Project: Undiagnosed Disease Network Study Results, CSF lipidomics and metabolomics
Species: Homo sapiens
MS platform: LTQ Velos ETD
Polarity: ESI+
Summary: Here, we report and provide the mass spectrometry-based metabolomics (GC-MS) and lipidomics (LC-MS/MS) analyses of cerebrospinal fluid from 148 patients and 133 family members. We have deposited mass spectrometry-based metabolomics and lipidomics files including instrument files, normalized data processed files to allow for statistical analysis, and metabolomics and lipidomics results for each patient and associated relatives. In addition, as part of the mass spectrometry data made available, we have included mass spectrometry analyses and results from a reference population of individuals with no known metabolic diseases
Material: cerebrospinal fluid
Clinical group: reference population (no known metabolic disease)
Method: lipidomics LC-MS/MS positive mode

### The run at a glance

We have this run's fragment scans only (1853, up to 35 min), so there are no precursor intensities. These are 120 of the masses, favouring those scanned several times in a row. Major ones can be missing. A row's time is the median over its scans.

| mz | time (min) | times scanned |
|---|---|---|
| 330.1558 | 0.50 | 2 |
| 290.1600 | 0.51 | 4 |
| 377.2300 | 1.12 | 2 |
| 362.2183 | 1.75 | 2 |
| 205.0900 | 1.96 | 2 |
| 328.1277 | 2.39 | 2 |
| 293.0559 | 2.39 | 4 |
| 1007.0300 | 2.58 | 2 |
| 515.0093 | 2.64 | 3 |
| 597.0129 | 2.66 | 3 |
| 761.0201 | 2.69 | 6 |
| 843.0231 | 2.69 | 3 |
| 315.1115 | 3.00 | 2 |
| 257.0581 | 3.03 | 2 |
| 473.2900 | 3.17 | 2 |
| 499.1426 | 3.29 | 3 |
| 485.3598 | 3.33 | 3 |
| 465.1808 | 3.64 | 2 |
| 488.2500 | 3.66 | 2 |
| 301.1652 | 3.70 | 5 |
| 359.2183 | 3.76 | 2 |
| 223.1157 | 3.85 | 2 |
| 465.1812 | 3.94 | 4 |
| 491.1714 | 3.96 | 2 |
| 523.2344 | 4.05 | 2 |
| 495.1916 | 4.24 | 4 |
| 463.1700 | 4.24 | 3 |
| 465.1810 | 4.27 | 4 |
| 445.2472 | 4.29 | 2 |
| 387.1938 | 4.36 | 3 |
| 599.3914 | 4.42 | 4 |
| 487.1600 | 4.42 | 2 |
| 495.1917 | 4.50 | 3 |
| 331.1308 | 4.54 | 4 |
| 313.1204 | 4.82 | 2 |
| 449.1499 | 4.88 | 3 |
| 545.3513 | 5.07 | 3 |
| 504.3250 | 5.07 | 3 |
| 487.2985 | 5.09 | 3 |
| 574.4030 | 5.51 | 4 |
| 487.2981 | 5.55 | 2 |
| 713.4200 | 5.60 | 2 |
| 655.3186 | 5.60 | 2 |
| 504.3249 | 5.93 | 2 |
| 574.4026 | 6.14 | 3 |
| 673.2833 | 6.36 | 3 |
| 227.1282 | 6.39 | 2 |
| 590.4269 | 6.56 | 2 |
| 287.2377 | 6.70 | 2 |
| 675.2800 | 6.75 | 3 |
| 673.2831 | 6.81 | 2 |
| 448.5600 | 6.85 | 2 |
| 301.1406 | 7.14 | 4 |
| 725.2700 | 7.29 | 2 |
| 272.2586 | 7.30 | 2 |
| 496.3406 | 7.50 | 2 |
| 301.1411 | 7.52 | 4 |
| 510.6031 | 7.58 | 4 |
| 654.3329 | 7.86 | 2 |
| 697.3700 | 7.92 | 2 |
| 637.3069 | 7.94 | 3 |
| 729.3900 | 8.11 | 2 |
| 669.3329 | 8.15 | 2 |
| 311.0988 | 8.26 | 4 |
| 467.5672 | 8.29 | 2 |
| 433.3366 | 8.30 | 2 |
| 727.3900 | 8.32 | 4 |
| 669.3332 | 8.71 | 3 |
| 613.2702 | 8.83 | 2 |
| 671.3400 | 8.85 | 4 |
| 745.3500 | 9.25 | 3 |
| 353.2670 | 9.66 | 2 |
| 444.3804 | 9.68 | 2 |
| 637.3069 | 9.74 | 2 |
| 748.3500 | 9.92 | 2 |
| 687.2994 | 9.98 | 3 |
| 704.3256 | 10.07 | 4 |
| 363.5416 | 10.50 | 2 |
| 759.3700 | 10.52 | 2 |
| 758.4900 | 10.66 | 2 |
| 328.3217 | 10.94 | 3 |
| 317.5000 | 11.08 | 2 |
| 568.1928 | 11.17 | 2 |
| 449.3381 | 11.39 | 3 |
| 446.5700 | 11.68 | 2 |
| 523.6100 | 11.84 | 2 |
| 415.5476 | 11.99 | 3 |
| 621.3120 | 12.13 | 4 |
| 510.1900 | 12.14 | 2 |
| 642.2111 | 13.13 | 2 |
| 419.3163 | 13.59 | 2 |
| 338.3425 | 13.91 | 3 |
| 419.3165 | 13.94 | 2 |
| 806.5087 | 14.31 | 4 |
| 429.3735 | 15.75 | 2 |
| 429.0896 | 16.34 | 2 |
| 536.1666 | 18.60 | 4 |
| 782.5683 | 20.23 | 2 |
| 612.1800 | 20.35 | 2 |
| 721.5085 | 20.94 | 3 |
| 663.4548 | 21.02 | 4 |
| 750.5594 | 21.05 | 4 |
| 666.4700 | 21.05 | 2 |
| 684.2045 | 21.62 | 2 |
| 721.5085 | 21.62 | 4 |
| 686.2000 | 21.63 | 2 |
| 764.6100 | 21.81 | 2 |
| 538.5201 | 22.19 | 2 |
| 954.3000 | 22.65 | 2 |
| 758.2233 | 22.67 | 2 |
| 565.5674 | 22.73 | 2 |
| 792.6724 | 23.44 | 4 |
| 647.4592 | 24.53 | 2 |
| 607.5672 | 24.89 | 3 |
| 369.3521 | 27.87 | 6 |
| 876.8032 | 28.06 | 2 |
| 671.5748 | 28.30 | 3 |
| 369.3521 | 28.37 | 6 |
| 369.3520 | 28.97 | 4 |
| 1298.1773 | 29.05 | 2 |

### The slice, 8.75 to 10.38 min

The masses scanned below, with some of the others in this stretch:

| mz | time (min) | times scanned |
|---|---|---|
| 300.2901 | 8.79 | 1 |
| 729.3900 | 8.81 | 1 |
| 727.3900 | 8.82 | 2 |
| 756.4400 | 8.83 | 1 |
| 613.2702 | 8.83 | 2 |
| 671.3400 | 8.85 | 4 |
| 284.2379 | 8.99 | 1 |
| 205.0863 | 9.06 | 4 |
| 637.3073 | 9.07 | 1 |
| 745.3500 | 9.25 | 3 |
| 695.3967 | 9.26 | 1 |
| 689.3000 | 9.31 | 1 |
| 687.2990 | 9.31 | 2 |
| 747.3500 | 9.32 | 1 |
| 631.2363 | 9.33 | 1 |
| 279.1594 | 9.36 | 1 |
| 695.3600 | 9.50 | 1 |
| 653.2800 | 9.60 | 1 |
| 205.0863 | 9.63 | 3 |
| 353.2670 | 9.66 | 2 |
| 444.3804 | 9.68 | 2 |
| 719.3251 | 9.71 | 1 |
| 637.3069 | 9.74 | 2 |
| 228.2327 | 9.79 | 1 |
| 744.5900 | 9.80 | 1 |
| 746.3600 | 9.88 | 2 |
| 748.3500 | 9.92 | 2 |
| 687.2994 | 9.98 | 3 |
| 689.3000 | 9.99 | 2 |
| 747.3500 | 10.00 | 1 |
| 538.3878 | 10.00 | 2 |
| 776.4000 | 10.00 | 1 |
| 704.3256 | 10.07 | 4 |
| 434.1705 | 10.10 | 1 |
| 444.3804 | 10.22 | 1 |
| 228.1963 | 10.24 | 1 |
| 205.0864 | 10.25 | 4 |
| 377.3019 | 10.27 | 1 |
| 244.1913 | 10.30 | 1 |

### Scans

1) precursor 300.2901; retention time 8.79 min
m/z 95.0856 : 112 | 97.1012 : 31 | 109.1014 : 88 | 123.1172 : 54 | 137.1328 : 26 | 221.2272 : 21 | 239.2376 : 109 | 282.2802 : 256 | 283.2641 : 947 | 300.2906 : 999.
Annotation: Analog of Myristoyl Ethanolamide (CCCCCCCCCCCCCC(=O)NCCO); mass difference +28.0313, +C2H4. So [M+H]+ of C18H37NO2. Reads as C2H4 more (chain two carbons longer, or two methyls). The link is tentative.
Peaks: 300.2906 C18H38NO2+ (precursor); 283.2641 C18H35O2+; 282.2802 C18H36NO+; 239.2376 C16H31O+; 137.1328 C10H17+; 123.1172 C9H15+; 109.1014 C8H13+; 97.1012 C7H13+; 95.0856 C7H11+

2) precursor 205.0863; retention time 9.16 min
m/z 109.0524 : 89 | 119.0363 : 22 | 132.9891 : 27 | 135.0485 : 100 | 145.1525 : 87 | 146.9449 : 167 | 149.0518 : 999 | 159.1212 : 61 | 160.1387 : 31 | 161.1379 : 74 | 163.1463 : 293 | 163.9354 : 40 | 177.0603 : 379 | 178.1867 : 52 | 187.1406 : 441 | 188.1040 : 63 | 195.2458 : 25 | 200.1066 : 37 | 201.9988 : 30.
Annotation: Best ion formula, uncertain: C12H13O3+. A better scan would help confirm this. Some main peaks are unassigned, so the spectrum may be mixed.

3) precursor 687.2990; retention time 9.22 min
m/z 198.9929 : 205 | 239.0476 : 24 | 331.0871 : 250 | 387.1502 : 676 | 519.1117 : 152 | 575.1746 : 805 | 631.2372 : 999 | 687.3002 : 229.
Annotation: Losses from the precursor: C4H8 to 631.2372. Candidate ion formulas, none certain: C29H52O16P+, score 0.19. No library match.

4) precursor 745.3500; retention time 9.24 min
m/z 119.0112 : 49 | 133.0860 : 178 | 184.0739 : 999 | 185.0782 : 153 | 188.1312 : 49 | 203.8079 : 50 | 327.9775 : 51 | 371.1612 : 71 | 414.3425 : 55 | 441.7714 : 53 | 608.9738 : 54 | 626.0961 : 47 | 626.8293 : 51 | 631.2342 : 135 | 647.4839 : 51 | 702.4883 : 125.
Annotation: No formula scored well. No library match.

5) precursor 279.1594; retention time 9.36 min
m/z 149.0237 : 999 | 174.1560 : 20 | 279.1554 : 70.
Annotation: Likely formula C16H22O4 ([M+H]+, ion C16H23O4+).
Peaks: 149.0237 C8H5O3+
Candidates for C16H22O4 [M+H]+, with the chance of each: 0.34 Dibutyl phthalate, CCCCOC(=O)c1ccccc1C(=O)OCCCC; 0.05 Diisobutyl phthalate, CC(C)COC(=O)c1ccccc1C(=O)OCC(C)C; 0.05 Octyl hydrogen phthalate, CCCCCCCCOC(=O)c1ccccc1C(=O)O; 0.56 not listed

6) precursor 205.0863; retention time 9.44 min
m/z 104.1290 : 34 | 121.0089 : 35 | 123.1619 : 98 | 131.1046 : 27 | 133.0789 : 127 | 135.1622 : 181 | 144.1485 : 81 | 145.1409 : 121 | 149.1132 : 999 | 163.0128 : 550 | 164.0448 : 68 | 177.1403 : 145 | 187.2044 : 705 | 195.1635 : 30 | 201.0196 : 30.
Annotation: Best ion formula, uncertain: C12H13O3+. A better scan would help confirm this. Some main peaks are unassigned, so the spectrum may be mixed.

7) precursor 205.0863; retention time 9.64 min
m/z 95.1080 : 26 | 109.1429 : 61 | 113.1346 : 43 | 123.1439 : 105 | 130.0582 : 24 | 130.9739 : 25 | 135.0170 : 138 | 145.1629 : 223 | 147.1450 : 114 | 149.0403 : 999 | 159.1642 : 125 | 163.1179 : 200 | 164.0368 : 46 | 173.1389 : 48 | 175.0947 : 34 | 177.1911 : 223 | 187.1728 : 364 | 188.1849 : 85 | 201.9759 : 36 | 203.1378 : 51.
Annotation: Best ion formula, uncertain: C12H13O3+. A better scan would help confirm this. Some main peaks are unassigned, so the spectrum may be mixed.

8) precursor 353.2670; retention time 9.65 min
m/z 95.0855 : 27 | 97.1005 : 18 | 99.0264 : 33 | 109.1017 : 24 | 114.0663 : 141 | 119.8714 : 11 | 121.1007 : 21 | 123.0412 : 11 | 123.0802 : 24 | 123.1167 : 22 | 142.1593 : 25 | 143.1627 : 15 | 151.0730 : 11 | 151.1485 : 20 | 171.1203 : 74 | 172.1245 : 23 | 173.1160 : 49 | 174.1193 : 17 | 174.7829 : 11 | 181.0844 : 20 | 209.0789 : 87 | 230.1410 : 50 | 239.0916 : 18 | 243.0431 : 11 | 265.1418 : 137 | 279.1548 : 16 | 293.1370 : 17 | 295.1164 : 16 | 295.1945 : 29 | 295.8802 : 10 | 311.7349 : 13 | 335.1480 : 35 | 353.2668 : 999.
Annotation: Best ion formula, uncertain: C19H38NaO4+. Another ion of the same compound would help confirm this.

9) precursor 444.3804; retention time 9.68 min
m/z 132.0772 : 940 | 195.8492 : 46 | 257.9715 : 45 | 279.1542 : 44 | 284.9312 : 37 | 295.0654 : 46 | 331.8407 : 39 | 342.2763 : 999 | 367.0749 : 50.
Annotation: Best ion formula, uncertain: C24H50N3O4+. A better scan would help confirm this.
Peaks: 342.2763 C18H36N3O3+; 132.0772 C4H10N3O2+

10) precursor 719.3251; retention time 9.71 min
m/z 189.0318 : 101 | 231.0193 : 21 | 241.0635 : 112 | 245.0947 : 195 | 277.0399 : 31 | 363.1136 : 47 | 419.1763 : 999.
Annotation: Candidate ion formulas, none certain: C30H56O17P+, score 0.19; C35H52NaO14+, score 0.08. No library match.

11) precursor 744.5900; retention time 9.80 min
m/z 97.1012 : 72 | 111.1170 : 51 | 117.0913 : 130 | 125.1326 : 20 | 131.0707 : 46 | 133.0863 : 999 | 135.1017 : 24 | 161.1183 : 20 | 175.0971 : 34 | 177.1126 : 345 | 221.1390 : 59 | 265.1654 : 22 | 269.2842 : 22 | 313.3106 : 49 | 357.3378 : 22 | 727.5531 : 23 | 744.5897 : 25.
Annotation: Likely formula C38H78O12 ([M+NH4]+, ion C38H82NO12+). A better scan would help confirm this.
Peaks: 744.5897 C38H82NO12+ (precursor); 313.3106 C20H41O2+; 221.1390 C10H21O5+; 177.1126 C8H17O4+; 133.0863 C6H13O3+; 131.0707 C6H11O3+; 117.0913 C6H13O2+; 111.1170 C8H15+; 97.1012 C7H13+
Candidates for C38H78O12 [M+NH4]+, with the chance of each: 0.43 CCCCCCCCCCCCCCCCOCCOCCOCCOCCOCCOCCOCCOCCOCCOCCOCCO; 0.57 not listed

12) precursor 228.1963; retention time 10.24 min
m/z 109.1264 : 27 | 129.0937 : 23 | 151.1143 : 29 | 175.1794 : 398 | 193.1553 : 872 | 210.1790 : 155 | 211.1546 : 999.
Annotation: Composition C13H26NO2+; not identified further. A better scan would help confirm this.

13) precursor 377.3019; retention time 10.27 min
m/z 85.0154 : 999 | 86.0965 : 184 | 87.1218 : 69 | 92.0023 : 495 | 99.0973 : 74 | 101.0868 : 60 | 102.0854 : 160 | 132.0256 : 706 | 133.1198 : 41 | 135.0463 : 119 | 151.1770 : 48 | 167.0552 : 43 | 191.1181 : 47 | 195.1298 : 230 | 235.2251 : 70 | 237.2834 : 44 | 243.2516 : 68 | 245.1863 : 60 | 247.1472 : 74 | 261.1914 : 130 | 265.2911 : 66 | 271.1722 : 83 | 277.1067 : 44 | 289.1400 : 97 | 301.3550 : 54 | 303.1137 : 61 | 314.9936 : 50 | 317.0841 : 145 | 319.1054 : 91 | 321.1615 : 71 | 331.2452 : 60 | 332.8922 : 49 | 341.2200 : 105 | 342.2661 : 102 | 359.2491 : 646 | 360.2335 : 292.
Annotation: Losses from the precursor: H2O + NH3 to 342.2661. Small ions: 86.0965 C5H12N+. Commonly read as 86.0965 (leucine or isoleucine immonium), though other structures fit. No formula scored well. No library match.

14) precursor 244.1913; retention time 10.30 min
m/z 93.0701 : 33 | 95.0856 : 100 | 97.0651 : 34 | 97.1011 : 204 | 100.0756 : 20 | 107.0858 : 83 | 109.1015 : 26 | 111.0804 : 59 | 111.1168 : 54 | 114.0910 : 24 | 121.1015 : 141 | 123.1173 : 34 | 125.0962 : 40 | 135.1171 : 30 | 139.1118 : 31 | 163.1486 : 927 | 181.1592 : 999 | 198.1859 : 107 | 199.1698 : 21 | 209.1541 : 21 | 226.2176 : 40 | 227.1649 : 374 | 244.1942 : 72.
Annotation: Composition C13H26NO3+; not identified further.
Peaks: 227.1649 C13H23O3+; 198.1859 C12H24NO+; 181.1592 C12H21O+; 163.1486 C12H19+; 121.1015 C9H13+; 111.1168 C8H15+; 111.0804 C7H11O+; 107.0858 C8H11+; 97.1011 C7H13+; 95.0856 C7H11+

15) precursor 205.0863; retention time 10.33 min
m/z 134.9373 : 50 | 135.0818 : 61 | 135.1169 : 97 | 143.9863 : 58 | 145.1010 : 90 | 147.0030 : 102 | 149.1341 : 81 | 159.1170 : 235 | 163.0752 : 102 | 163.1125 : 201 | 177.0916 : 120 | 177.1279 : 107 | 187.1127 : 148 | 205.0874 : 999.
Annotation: Best ion formula, uncertain: C12H13O3+. A better scan would help confirm this.

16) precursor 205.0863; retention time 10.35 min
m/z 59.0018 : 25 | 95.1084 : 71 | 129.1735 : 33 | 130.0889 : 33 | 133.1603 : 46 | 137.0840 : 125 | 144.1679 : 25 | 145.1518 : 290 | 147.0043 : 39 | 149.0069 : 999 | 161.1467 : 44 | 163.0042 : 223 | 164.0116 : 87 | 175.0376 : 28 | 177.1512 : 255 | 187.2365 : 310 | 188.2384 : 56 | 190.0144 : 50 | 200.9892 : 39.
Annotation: Best ion formula, uncertain: C12H13O3+. A better scan would help confirm this. Some main peaks are unassigned, so the spectrum may be mixed.

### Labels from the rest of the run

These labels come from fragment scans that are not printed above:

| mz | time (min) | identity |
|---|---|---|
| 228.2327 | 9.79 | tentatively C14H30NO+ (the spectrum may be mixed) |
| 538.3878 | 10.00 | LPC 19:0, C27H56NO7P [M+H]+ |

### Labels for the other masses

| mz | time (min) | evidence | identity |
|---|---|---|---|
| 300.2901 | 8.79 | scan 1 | probably C18H37NO2 [M+H]+ |
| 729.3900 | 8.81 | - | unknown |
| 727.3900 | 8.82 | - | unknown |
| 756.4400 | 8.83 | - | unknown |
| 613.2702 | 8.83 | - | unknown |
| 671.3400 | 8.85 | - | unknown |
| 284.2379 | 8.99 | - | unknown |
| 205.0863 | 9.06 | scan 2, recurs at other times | tentatively C12H13O3+ (the spectrum may be mixed) (perhaps background, or a peak's tail) |
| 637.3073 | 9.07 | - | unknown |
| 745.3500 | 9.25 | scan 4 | unknown |
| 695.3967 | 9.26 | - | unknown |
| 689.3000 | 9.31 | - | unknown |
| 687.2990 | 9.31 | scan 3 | unknown |
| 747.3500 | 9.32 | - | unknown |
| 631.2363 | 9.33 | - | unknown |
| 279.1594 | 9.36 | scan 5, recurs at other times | probably C16H22O4 [M+H]+ (perhaps background, or a peak's tail) |
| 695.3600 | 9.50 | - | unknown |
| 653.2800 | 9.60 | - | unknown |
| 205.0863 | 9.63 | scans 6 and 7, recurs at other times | tentatively C12H13O3+ (the spectrum may be mixed) (perhaps background, or a peak's tail) |
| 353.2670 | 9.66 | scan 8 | tentatively C19H38NaO4+ |
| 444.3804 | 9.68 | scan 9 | tentatively C24H50N3O4+ |
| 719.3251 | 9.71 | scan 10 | unknown |
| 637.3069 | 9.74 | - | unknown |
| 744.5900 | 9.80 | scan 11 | probably C38H78O12 [M+NH4]+ |
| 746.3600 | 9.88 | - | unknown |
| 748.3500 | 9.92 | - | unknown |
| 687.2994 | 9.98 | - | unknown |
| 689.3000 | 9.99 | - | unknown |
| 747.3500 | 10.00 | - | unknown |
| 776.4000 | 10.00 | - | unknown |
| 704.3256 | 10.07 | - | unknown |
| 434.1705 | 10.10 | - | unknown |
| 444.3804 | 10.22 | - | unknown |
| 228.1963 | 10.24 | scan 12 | probably C13H26NO2+ |
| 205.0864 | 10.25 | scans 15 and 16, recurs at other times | tentatively C12H13O3+ (perhaps background, or a peak's tail) |
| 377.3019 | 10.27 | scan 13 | unknown |
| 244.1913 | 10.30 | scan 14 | C13H26NO3+ |